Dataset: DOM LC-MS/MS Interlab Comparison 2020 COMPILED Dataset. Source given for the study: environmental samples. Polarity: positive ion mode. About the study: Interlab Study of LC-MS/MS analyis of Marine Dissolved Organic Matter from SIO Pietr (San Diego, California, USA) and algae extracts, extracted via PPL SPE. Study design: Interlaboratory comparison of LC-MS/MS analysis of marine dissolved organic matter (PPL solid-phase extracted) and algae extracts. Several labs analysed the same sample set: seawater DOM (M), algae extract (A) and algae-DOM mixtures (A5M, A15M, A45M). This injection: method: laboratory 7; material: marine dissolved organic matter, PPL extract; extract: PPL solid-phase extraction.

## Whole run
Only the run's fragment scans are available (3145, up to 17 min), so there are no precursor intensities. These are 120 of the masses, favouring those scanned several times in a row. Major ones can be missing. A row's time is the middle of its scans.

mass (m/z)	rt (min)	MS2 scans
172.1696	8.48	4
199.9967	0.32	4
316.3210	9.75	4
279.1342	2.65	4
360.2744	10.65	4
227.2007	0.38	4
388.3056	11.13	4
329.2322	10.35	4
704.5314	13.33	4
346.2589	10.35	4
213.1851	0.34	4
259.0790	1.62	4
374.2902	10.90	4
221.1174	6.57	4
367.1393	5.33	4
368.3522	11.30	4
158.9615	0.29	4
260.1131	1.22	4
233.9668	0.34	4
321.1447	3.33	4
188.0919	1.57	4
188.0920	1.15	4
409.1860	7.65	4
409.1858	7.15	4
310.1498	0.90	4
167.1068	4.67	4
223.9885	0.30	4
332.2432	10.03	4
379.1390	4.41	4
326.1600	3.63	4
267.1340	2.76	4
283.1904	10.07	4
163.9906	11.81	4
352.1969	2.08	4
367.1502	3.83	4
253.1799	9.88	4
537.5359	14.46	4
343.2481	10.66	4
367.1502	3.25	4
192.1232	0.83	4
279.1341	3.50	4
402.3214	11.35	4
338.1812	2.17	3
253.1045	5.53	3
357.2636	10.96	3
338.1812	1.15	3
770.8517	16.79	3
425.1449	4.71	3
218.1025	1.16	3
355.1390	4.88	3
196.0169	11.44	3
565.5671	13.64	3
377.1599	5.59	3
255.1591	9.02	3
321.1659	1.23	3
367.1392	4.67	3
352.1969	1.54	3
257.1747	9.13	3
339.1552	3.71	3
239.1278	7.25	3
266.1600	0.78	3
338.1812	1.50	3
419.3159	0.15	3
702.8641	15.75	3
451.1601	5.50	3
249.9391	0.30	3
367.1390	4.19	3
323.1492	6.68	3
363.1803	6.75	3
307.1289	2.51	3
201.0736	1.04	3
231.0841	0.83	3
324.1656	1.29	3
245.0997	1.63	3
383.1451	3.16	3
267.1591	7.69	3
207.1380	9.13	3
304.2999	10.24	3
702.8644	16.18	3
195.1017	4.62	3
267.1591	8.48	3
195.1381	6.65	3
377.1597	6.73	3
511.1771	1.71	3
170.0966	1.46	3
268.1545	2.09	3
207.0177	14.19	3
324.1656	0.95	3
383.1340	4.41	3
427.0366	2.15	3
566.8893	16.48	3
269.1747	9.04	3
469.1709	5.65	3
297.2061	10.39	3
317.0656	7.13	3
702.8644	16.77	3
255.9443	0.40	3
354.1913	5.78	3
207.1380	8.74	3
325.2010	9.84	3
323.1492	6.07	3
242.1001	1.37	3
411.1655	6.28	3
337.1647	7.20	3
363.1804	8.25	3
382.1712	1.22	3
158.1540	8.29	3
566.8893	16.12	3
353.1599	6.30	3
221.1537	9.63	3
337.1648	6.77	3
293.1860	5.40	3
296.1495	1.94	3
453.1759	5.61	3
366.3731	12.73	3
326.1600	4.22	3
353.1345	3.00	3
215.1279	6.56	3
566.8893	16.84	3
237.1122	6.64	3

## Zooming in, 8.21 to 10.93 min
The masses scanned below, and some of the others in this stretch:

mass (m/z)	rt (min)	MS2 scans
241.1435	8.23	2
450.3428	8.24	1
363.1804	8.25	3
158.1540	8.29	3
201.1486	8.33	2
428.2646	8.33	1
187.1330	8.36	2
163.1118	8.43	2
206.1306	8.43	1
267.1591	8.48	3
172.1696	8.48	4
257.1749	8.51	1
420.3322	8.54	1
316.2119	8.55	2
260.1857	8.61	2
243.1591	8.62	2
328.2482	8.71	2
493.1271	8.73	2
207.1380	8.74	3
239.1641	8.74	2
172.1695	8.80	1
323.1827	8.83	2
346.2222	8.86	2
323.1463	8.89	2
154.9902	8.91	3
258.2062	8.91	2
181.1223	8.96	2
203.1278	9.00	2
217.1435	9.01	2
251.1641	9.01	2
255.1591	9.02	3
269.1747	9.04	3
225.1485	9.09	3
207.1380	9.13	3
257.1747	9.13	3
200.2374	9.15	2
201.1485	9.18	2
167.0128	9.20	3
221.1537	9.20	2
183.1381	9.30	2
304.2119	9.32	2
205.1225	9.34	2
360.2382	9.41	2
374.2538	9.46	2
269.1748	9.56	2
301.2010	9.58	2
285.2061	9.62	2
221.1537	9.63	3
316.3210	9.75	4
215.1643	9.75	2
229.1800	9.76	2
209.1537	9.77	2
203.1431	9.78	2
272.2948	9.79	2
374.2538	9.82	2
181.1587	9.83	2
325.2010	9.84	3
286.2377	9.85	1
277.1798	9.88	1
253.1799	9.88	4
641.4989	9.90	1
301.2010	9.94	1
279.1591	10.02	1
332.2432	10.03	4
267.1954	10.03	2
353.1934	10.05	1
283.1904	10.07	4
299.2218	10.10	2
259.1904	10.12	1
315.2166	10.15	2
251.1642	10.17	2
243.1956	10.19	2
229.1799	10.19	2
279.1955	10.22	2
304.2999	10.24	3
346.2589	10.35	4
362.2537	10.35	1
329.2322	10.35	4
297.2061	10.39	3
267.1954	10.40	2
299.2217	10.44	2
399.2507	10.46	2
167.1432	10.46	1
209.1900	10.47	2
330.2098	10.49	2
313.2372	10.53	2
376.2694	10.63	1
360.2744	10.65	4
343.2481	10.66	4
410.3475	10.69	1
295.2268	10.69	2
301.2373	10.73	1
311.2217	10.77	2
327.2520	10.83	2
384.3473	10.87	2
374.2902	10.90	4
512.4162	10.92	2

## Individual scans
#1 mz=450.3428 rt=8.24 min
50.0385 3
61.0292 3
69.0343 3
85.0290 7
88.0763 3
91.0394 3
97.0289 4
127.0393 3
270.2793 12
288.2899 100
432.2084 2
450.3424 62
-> Likely formula C23H47NO7 ([M+H]+, ion C23H48NO7+). Estimated probability 0.88.
Peak formulas, by exact mass: 450.3424: precursor | 288.2899: C17H38NO2+ | 270.2793: C17H36NO+ | 85.0290: C4H5O2+

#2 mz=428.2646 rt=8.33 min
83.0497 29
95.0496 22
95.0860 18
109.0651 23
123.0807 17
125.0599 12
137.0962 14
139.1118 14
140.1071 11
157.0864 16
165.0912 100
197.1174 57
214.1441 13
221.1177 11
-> Likely formula C22H37NO7 ([M+H]+, ion C22H38NO7+). Estimated probability 0.89.
Peak formulas, by exact mass: 221.1177: C13H17O3+ | 214.1441: C11H20NO3+ | 197.1174: C11H17O3+ | 165.0912: C10H13O2+ | 157.0864: C8H13O3+ | 140.1071: C8H14NO+ | 139.1118: C9H15O+ | 137.0962: C9H13O+ | 125.0599: C7H9O2+ | 123.0807: C8H11O+ | 109.0651: C7H9O+ | 95.0860: C7H11+ | 95.0496: C6H7O+ | 83.0497: C5H7O+

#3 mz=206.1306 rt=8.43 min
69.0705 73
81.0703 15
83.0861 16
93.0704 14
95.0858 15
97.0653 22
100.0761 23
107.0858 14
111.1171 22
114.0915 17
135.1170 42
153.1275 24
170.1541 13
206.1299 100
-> Mass differences fit HCl to 170.1541. Low-mass fragments fit 170.1541 C10H20NO+, 153.1275 C10H17O+, 135.1170 C10H15+, 114.0915 C6H12NO+, 111.1171 C8H15+, 107.0858 C8H11+, 100.0761 C5H10NO+, 97.0653 C6H9O+, 95.0858 C7H11+, 93.0704 C7H9+, 83.0861 C6H11+, 81.0703 C6H9+, 69.0705 C5H9+. No formula scored well. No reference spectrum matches.

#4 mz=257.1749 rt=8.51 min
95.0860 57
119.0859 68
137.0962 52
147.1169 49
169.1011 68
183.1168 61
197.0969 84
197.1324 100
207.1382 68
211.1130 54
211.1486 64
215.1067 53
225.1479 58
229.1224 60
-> Likely formula C14H24O4 ([M+H]+, ion C14H25O4+). This scan alone may not settle the call. Estimated probability 0.91.
Peak formulas, by exact mass: 207.1382: C13H19O2+ | 169.1011: C13H13+ | 147.1169: C11H15+ | 137.0962: C9H13O+ | 119.0859: C9H11+ | 95.0860: C7H11+

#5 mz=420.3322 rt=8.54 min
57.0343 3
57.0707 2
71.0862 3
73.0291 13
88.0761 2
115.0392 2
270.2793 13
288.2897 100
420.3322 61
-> Ion formula probably C22H46NO6+. Estimated probability 0.81.
Peak formulas, by exact mass: 420.3322: precursor | 288.2897: C17H38NO2+ | 270.2793: C17H36NO+ | 73.0291: C3H5O2+

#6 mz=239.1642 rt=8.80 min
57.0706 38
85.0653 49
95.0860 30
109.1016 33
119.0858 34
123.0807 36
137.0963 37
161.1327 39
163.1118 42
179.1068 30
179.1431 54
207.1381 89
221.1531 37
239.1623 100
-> Mass differences fit H2O to 221.1531, CH4O to 207.1381, C2H4O2 to 179.1431. Low-mass fragments fit 163.1118 C11H15O+, 161.1327 C12H17+, 137.0963 C9H13O+, 123.0807 C8H11O+, 119.0858 C9H11+, 109.1016 C8H13+, 95.0860 C7H11+, 85.0653 C5H9O+. No formula scored well. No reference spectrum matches.

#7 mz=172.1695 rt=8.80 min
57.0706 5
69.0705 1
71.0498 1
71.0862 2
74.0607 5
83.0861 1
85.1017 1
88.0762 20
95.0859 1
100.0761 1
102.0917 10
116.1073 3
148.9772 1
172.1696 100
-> [M+H]+ of C10H21NO, probably Decanamide, CCCCCCCCCC(N)=O. Estimated probability 0.74.
Peak formulas, by exact mass: 172.1696: precursor | 116.1073: C6H14NO+ (piece *CCCCCC(N)=O) | 102.0917: C5H12NO+ (piece *CCCCC(N)=O) | 88.0762: C4H10NO+ (piece *CCCC(N)=O) | 85.1017: C6H13+ (piece *CCCCCC) | 74.0607: C3H8NO+ | 71.0862: C5H11+ (piece *CCCCC) | 69.0705: C5H9+ | 57.0706: C4H9+ (piece *CCCC)
Ranked candidates for C10H21NO [M+H]+: Decanamide, CCCCCCCCCC(N)=O 0.74 | none of these 0.26

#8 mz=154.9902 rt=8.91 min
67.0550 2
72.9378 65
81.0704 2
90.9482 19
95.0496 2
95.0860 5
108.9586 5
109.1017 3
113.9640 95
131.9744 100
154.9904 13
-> Likely inorganic or metal-containing ion. Estimated probability 0.80.

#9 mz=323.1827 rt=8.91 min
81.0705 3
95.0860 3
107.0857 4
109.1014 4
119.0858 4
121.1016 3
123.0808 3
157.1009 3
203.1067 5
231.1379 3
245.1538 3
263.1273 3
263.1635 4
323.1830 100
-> Likely formula C16H28O5 ([M+Na]+, ion C16H28NaO5+). This ion alone may not settle the call. Estimated probability 0.81.
Peak formulas, by exact mass: 323.1830: precursor | 263.1635: C14H24NaO3+ | 245.1538: C16H21O2+ | 231.1379: C15H19O2+ | 203.1067: C13H15O2+ | 157.1009: C12H13+ | 123.0808: C8H11O+ | 121.1016: C9H13+ | 119.0858: C9H11+ | 109.1014: C8H13+ | 107.0857: C8H11+ | 95.0860: C7H11+ | 81.0705: C6H9+

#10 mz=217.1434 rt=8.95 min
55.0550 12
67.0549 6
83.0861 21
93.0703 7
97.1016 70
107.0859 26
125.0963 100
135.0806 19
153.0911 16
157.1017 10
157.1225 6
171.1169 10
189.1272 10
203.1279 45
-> [M+H]+ of C11H20O4; best candidate, uncertain: Dimethyl azelate, COC(=O)CCCCCCCC(=O)OC. Estimated probability 0.70. Likely class: Fatty Acyls.
Peak formulas, by exact mass: 203.1279: C10H19O4+ | 157.1225: C9H17O2+ | 153.0911: C9H13O2+ | 135.0806: C9H11O+ | 125.0963: C8H13O+ | 107.0859: C8H11+ | 97.1016: C7H13+ | 93.0703: C7H9+ | 83.0861: C6H11+ | 67.0549: C5H7+ | 55.0550: C4H7+
Ranked candidates for C11H20O4 [M+H]+: Dimethyl azelate, COC(=O)CCCCCCCC(=O)OC 0.70 | 10-Methoxy-10-oxodecanoic acid, COC(=O)CCCCCCCCC(=O)O 0.04 | none of these 0.26

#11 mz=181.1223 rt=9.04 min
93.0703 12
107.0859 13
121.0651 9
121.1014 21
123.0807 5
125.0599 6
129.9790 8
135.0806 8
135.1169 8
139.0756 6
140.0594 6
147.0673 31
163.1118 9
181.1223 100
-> Likely formula C11H16O2 ([M+H]+, ion C11H17O2+). Estimated probability 0.76.
Peak formulas, by exact mass: 181.1223: precursor | 163.1118: C11H15O+ | 139.0756: C8H11O2+ | 135.1169: C10H15+ | 135.0806: C9H11O+ | 125.0599: C7H9O2+ | 123.0807: C8H11O+ | 121.1014: C9H13+ | 121.0651: C8H9O+ | 107.0859: C8H11+ | 93.0703: C7H9+

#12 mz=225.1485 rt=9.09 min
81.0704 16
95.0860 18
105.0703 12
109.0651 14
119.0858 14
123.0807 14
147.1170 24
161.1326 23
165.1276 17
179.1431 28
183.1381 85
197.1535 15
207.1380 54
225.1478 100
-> Mass differences fit H2O to 207.1380, C2H2O to 183.1381, CH2O2 to 179.1431, CH2O2 + H2O to 161.1326. Low-mass fragments fit 165.1276 C11H17O+, 161.1326 C12H17+, 147.1170 C11H15+, 123.0807 C8H11O+, 119.0858 C9H11+, 109.0651 C7H9O+, 105.0703 C8H9+, 95.0860 C7H11+, 81.0704 C6H9+. No formula scored well. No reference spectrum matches.

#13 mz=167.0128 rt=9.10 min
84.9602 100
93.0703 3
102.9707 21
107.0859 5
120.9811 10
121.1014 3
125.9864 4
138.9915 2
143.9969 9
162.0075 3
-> Likely inorganic or metal-containing ion. Estimated probability 0.80.

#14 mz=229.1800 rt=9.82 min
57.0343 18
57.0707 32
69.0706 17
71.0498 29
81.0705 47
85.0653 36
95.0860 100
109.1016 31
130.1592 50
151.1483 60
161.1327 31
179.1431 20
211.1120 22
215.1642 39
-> Likely formula C13H24O3 ([M+H]+, ion C13H25O3+). Estimated probability 0.93.
Peak formulas, by exact mass: 215.1642: C12H23O3+ | 179.1431: C12H19O+ | 161.1327: C12H17+ | 151.1483: C11H19+ | 109.1016: C8H13+ | 95.0860: C7H11+ | 85.0653: C5H9O+ | 81.0705: C6H9+ | 71.0498: C4H7O+ | 69.0706: C5H9+ | 57.0707: C4H9+ | 57.0343: C3H5O+

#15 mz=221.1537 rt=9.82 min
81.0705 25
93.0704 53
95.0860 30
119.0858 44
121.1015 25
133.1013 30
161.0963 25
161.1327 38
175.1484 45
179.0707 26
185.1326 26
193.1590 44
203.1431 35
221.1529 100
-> The ion is C14H21O2+. Estimated probability 1.00.
Peak formulas, by exact mass: 221.1529: precursor | 203.1431: C14H19O+ | 193.1590: C13H21O+ | 185.1326: C14H17+ | 175.1484: C13H19+ | 161.1327: C12H17+ | 161.0963: C11H13O+ | 133.1013: C10H13+ | 121.1015: C9H13+ | 119.0858: C9H11+ | 95.0860: C7H11+ | 93.0704: C7H9+ | 81.0705: C6H9+

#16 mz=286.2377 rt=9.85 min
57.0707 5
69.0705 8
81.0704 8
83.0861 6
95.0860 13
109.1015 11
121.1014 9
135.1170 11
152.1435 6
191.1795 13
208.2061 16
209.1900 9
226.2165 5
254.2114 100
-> Likely formula C16H31NO3 ([M+H]+, ion C16H32NO3+). Estimated probability 0.99.
Peak formulas, by exact mass: 254.2114: C15H28NO2+ | 226.2165: C14H28NO+ | 209.1900: C14H25O+ | 208.2061: C14H26N+ | 191.1795: C14H23+ | 152.1435: C10H18N+ | 135.1170: C10H15+ | 121.1014: C9H13+ | 109.1015: C8H13+ | 95.0860: C7H11+ | 83.0861: C6H11+ | 81.0704: C6H9+ | 69.0705: C5H9+ | 57.0707: C4H9+

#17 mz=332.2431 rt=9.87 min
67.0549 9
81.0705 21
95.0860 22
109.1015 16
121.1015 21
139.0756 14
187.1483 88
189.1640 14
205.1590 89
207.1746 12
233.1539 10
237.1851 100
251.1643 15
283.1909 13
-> The ion is C17H34NO5+. Estimated probability 1.00.
Peak formulas, by exact mass: 283.1909: C16H27O4+ | 251.1643: C15H23O3+ | 237.1851: C15H25O2+ | 233.1539: C15H21O2+ | 207.1746: C14H23O+ | 205.1590: C14H21O+ | 189.1640: C14H21+ | 187.1483: C14H19+ | 139.0756: C8H11O2+ | 121.1015: C9H13+ | 109.1015: C8H13+ | 95.0860: C7H11+ | 81.0705: C6H9+ | 67.0549: C5H7+

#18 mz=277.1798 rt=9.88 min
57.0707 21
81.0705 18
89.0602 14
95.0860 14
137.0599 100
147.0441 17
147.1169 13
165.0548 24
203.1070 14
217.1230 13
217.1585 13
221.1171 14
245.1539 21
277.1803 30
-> The ion is C17H25O3+. Estimated probability 0.99.
Peak formulas, by exact mass: 277.1803: precursor | 245.1539: C16H21O2+ | 221.1171: C13H17O3+ | 217.1585: C15H21O+ | 217.1230: C14H17O2+ | 203.1070: C13H15O2+ | 165.0548: C9H9O3+ | 147.1169: C11H15+ | 147.0441: C9H7O2+ | 137.0599: C8H9O2+ | 95.0860: C7H11+ | 81.0705: C6H9+ | 57.0707: C4H9+

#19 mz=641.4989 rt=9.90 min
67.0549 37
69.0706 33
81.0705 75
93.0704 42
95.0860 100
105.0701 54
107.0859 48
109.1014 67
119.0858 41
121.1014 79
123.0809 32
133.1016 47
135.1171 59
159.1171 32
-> Likely formula C37H68O8 ([M+H]+, ion C37H69O8+). Estimated probability 0.78.
Peak formulas, by exact mass: 159.1171: C12H15+ | 135.1171: C10H15+ | 133.1016: C10H13+ | 123.0809: C8H11O+ | 121.1014: C9H13+ | 119.0858: C9H11+ | 109.1014: C8H13+ | 107.0859: C8H11+ | 105.0701: C8H9+ | 95.0860: C7H11+ | 93.0704: C7H9+ | 81.0705: C6H9+ | 69.0706: C5H9+ | 67.0549: C5H7+

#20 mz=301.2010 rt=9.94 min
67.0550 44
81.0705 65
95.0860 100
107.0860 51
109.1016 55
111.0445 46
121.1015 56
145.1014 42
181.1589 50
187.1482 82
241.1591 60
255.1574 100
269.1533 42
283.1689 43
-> Likely formula C16H28O5 ([M+H]+, ion C16H29O5+). This scan alone may not settle the call. Estimated probability 0.89.
Peak formulas, by exact mass: 187.1482: C14H19+ | 181.1589: C12H21O+ | 145.1014: C11H13+ | 121.1015: C9H13+ | 111.0445: C6H7O2+ | 109.1016: C8H13+ | 107.0860: C8H11+ | 95.0860: C7H11+ | 81.0705: C6H9+ | 67.0550: C5H7+

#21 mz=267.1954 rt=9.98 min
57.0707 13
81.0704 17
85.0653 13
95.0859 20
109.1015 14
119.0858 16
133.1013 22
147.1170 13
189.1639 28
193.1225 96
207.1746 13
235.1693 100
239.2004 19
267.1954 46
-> The ion is C16H27O3+. Estimated probability 1.00.
Peak formulas, by exact mass: 267.1954: precursor | 239.2004: C15H27O2+ | 235.1693: C15H23O2+ | 207.1746: C14H23O+ | 193.1225: C12H17O2+ | 189.1639: C14H21+ | 147.1170: C11H15+ | 133.1013: C10H13+ | 119.0858: C9H11+ | 109.1015: C8H13+ | 95.0859: C7H11+ | 85.0653: C5H9O+ | 81.0704: C6H9+ | 57.0707: C4H9+

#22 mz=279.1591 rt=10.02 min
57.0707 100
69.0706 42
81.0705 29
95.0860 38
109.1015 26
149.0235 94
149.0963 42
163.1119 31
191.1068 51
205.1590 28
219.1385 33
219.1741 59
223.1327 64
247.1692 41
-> Likely formula C16H22O4 ([M+H]+, ion C16H23O4+). Estimated probability 1.00.
Peak formulas, by exact mass: 223.1327: C13H19O3+ | 219.1385: C14H19O2+ | 205.1590: C14H21O+ | 191.1068: C12H15O2+ | 163.1119: C11H15O+ | 149.0963: C10H13O+ | 149.0235: C8H5O3+ | 109.1015: C8H13+ | 95.0860: C7H11+ | 81.0705: C6H9+ | 69.0706: C5H9+ | 57.0707: C4H9+
Ranked candidates for C16H22O4 [M+H]+: Diisobutyl phthalate, CC(C)COC(=O)c1ccccc1C(=O)OCC(C)C 0.16 | Dibutyl phthalate, CCCCOC(=O)c1ccccc1C(=O)OCCCC 0.10 | none of these 0.74

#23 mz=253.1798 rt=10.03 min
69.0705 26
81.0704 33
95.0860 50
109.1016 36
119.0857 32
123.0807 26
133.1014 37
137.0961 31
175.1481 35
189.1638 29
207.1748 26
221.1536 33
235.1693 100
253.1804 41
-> The ion is C15H25O3+. Estimated probability 1.00.
Peak formulas, by exact mass: 253.1804: precursor | 235.1693: C15H23O2+ | 221.1536: C14H21O2+ | 207.1748: C14H23O+ | 189.1638: C14H21+ | 175.1481: C13H19+ | 137.0961: C9H13O+ | 133.1014: C10H13+ | 123.0807: C8H11O+ | 119.0857: C9H11+ | 109.1016: C8H13+ | 95.0860: C7H11+ | 81.0704: C6H9+ | 69.0705: C5H9+

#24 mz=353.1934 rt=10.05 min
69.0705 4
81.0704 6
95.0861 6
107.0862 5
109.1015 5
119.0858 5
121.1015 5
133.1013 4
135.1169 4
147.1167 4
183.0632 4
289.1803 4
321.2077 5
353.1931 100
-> Ion formula probably C17H30NaO6+. This ion alone may not settle the call. Estimated probability 0.79.
Peak formulas, by exact mass: 353.1931: precursor | 183.0632: C7H12NaO4+ | 147.1167: C11H15+ | 135.1169: C10H15+ | 133.1013: C10H13+ | 121.1015: C9H13+ | 119.0858: C9H11+ | 109.1015: C8H13+ | 107.0862: C8H11+ | 95.0861: C7H11+ | 81.0704: C6H9+ | 69.0705: C5H9+

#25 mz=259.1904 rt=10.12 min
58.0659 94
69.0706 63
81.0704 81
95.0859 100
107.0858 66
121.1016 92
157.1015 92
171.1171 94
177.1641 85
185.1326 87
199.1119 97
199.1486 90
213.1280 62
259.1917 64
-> Ion formula probably C14H27O4+. Estimated probability 0.59.
Peak formulas, by exact mass: 259.1917: precursor | 177.1641: C13H21+ | 171.1171: C13H15+ | 157.1015: C12H13+ | 121.1016: C9H13+ | 107.0858: C8H11+ | 95.0859: C7H11+ | 81.0704: C6H9+ | 69.0706: C5H9+
Ranked candidates for C14H26O4 [M+H]+: 12-acetyloxydodecanoic acid, CC(=O)OCCCCCCCCCCCC(=O)O 0.07 | Tetradecanedioic acid, O=C(O)CCCCCCCCCCCCC(=O)O 0.04 | CCCCCCCCCC(CC(=O)O)OC(C)=O (in silico) 0.03 | none of these 0.86

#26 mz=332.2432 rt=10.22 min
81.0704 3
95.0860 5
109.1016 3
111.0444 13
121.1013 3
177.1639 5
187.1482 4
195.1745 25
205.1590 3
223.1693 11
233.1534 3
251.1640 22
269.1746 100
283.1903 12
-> Likely formula C17H30O5 ([M+NH4]+, ion C17H34NO5+).

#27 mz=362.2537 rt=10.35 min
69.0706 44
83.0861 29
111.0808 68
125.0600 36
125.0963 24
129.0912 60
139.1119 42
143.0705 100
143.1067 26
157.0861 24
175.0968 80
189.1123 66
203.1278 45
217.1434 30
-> Likely formula C18H32O6 ([M+NH4]+, ion C18H36NO6+). Estimated probability 0.78.
Peak formulas, by exact mass: 217.1434: C11H21O4+ | 203.1278: C10H19O4+ | 189.1123: C9H17O4+ | 175.0968: C8H15O4+ | 157.0861: C8H13O3+ | 143.1067: C8H15O2+ | 143.0705: C7H11O3+ | 139.1119: C9H15O+ | 129.0912: C7H13O2+ | 125.0963: C8H13O+ | 125.0600: C7H9O2+ | 111.0808: C7H11O+ | 83.0861: C6H11+ | 69.0706: C5H9+

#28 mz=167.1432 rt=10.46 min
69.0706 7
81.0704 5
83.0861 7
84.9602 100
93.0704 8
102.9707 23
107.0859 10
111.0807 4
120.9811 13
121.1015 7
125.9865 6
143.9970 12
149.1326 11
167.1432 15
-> The ion is C11H19O+. Some main peaks are unassigned, so the spectrum may be mixed.

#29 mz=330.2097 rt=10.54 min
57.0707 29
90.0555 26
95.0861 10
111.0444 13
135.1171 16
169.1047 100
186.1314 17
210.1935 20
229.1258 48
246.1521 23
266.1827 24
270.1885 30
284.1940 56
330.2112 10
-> Likely formula C17H31NO3S ([M+H]+, ion C17H32NO3S+). This scan alone may not settle the call. Estimated probability 0.86.
Peak formulas, by exact mass: 330.2112: precursor | 246.1521: C12H24NO2S+ | 229.1258: C12H21O2S+ | 186.1314: C10H20NS+ | 169.1047: C10H17S+ | 135.1171: C10H15+ | 111.0444: C6H7O2+ | 95.0861: C7H11+ | 90.0555: C3H8NO2+ | 57.0707: C4H9+

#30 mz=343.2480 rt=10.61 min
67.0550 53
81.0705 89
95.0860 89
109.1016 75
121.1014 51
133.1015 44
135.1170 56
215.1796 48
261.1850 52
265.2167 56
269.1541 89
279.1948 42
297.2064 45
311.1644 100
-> Likely formula C19H34O5 ([M+H]+, ion C19H35O5+). Estimated probability 0.83.
Peak formulas, by exact mass: 297.2064: C17H29O4+ | 265.2167: C17H29O2+ | 261.1850: C17H25O2+ | 215.1796: C16H23+ | 135.1170: C10H15+ | 133.1015: C10H13+ | 121.1014: C9H13+ | 109.1016: C8H13+ | 95.0860: C7H11+ | 81.0705: C6H9+ | 67.0550: C5H7+

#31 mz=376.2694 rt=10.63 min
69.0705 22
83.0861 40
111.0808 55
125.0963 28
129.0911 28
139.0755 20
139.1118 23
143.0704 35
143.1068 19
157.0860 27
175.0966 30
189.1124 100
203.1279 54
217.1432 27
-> Likely formula C19H34O6 ([M+NH4]+, ion C19H38NO6+). Estimated probability 0.87.
Peak formulas, by exact mass: 217.1432: C11H21O4+ | 203.1279: C10H19O4+ | 189.1124: C9H17O4+ | 175.0966: C8H15O4+ | 157.0860: C8H13O3+ | 143.1068: C8H15O2+ | 143.0704: C7H11O3+ | 139.1118: C9H15O+ | 139.0755: C8H11O2+ | 129.0911: C7H13O2+ | 125.0963: C8H13O+ | 111.0808: C7H11O+ | 83.0861: C6H11+ | 69.0705: C5H9+

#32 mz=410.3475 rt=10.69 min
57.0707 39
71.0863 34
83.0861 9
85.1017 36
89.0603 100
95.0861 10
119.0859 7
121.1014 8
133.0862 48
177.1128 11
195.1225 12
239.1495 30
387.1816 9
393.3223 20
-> [M+NH4]+ of C21H44O6; a weak lead is 2-[2-[2-[2-(2-undecoxyethoxy)ethoxy]ethoxy]ethoxy]ethanol, CCCCCCCCCCCOCCOCCOCCOCCOCCO or something close to it. Estimated probability 0.54.
Peak formulas, by exact mass: 393.3223: C21H45O6+ | 239.1495: C10H23O6+ | 195.1225: C8H19O5+ | 121.1014: C9H13+ | 119.0859: C9H11+ | 95.0861: C7H11+ | 85.1017: C6H13+ | 83.0861: C6H11+ | 71.0863: C5H11+ | 57.0707: C4H9+

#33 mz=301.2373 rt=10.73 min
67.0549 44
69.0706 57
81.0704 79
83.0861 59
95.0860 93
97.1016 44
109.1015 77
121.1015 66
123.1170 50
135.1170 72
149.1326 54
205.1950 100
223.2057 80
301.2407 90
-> Low-mass fragments fit 123.1170 C9H15+, 109.1015 C8H13+, 97.1016 C7H13+, 95.0860 C7H11+, 83.0861 C6H11+, 81.0704 C6H9+, 67.0549 C5H7+. No formula scored well. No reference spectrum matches.

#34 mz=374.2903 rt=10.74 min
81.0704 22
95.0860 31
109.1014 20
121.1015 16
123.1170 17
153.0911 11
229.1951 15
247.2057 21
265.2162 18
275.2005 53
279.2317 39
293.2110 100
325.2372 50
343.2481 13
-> Likely formula C20H36O5 ([M+NH4]+, ion C20H40NO5+). Estimated probability 0.96.
Peak formulas, by exact mass: 343.2481: C19H35O5+ | 275.2005: C18H27O2+ | 265.2162: C17H29O2+ | 247.2057: C17H27O+ | 229.1951: C17H25+ | 153.0911: C9H13O2+ | 123.1170: C9H15+ | 121.1015: C9H13+ | 109.1014: C8H13+ | 95.0860: C7H11+ | 81.0704: C6H9+

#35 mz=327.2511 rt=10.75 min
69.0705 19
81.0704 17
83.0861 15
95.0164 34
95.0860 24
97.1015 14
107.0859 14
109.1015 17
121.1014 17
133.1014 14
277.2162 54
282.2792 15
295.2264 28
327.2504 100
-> Mass differences fit CH4O to 295.2264. Low-mass fragments fit 121.1014 C9H13+, 109.1015 C8H13+, 107.0859 C8H11+, 97.1015 C7H13+, 95.0860 C7H11+, 83.0861 C6H11+, 81.0704 C6H9+, 69.0705 C5H9+. No formula scored well. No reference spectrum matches.

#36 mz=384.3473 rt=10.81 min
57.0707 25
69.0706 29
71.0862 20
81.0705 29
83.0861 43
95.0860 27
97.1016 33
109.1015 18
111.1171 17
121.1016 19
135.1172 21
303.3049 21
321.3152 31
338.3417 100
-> Likely formula C23H45NO3 ([M+H]+, ion C23H46NO3+). Estimated probability 0.95.
Peak formulas, by exact mass: 303.3049: C22H39+ | 135.1172: C10H15+ | 121.1016: C9H13+ | 111.1171: C8H15+ | 109.1015: C8H13+ | 97.1016: C7H13+ | 95.0860: C7H11+ | 83.0861: C6H11+ | 81.0705: C6H9+ | 71.0862: C5H11+ | 69.0706: C5H9+ | 57.0707: C4H9+
Ranked candidates for C23H45NO3 [M+H]+: 23-amino-23-oxotricosanoic acid, NC(=O)CCCCCCCCCCCCCCCCCCCCCC(=O)O 0.14 | none of these 0.86

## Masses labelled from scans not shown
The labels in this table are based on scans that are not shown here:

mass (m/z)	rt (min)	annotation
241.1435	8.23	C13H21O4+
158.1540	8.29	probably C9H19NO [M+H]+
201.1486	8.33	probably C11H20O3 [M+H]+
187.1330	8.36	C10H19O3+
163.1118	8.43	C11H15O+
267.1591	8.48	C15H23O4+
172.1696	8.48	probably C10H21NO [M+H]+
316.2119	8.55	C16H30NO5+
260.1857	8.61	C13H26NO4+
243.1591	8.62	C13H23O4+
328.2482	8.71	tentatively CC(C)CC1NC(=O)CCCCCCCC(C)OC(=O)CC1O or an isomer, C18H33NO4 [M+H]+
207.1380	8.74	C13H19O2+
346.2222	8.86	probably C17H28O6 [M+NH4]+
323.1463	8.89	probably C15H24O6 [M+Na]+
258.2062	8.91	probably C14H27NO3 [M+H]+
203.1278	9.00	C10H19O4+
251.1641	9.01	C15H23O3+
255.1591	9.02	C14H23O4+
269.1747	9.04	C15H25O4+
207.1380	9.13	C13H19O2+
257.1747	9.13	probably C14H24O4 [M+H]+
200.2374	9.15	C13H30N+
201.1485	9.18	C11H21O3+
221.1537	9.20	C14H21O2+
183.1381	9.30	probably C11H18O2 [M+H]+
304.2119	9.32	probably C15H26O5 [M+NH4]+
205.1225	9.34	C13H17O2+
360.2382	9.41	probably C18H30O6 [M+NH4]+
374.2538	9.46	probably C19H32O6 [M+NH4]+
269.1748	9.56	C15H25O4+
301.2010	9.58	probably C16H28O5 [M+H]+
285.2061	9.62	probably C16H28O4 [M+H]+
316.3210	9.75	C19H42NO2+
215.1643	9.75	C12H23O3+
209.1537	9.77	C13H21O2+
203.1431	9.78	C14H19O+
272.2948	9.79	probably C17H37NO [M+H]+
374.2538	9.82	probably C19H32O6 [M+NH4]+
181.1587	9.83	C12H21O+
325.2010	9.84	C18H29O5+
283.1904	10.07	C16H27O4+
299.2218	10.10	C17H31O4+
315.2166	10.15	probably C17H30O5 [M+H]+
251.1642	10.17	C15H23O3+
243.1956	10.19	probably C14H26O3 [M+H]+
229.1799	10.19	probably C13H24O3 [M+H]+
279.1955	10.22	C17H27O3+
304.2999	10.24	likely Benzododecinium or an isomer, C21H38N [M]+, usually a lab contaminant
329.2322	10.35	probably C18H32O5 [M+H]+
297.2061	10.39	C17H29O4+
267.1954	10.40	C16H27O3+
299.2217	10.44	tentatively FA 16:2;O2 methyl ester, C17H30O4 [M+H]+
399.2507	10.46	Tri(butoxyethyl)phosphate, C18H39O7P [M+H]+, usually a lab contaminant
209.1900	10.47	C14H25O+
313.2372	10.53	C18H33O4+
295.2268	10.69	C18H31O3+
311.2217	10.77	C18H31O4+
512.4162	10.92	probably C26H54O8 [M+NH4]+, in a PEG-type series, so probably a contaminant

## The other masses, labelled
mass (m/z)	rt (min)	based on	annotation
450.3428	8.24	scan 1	probably C23H47NO7 [M+H]+
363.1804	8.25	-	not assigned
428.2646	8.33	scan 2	probably C22H37NO7 [M+H]+
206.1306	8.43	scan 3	not assigned
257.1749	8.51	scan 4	probably C14H24O4 [M+H]+
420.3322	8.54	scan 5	tentatively C22H46NO6+
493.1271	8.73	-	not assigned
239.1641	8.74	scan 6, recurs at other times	not assigned (perhaps background, or a peak's tail)
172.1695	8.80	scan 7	likely Decanamide, C10H21NO [M+H]+
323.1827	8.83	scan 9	probably C16H28O5 [M+Na]+
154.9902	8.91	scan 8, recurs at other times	probably an inorganic or metal-containing ion (perhaps background, or a peak's tail)
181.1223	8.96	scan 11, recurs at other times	probably C11H16O2 [M+H]+ (perhaps background, or a peak's tail)
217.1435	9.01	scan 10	tentatively Dimethyl azelate, C11H20O4 [M+H]+
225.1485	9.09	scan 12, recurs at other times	not assigned (perhaps background, or a peak's tail)
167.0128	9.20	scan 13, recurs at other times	probably an inorganic or metal-containing ion (perhaps background, or a peak's tail)
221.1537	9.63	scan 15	C14H21O2+
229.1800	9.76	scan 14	probably C13H24O3 [M+H]+
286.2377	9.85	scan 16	probably C16H31NO3 [M+H]+
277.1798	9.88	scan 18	C17H25O3+
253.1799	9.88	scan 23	C15H25O3+
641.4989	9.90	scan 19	probably C37H68O8 [M+H]+
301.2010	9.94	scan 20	probably C16H28O5 [M+H]+
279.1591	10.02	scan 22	probably C16H22O4 [M+H]+
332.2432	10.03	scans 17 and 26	probably C17H30O5 [M+NH4]+
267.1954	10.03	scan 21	C16H27O3+
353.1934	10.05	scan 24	tentatively C17H30NaO6+
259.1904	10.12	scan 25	tentatively C14H27O4+
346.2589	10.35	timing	probably [M+NH4]+ of the molecule that gives 329.2322 (C18H32O5)
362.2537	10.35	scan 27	probably C18H32O6 [M+NH4]+
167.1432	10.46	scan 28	probably C11H19O+ (the spectrum may be mixed)
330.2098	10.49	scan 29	probably C17H31NO3S [M+H]+
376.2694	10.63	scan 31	probably C19H34O6 [M+NH4]+
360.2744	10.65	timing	probably [M+NH4]+ of the molecule that gives 343.2481 (C19H34O5)
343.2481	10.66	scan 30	probably C19H34O5 [M+H]+
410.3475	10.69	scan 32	tentatively 2-[2-[2-[2-(2-undecoxyethoxy)ethoxy]ethoxy]ethoxy]ethanol or an isomer, C21H44O6 [M+NH4]+, usually a lab contaminant
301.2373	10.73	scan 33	not assigned
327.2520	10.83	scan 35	not assigned
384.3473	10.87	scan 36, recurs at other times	probably C23H45NO3 [M+H]+ (perhaps background, or a peak's tail)
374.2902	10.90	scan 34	probably C20H36O5 [M+NH4]+

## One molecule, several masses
- At 10.35 min, 2 masses probably come from one molecule, C18H32O5: 329.2322 [M+H]+ and 346.2589 [M+NH4]+.
- At 10.66 min, 2 masses probably come from one molecule, C19H34O5: 343.2481 [M+H]+ and 360.2744 [M+NH4]+.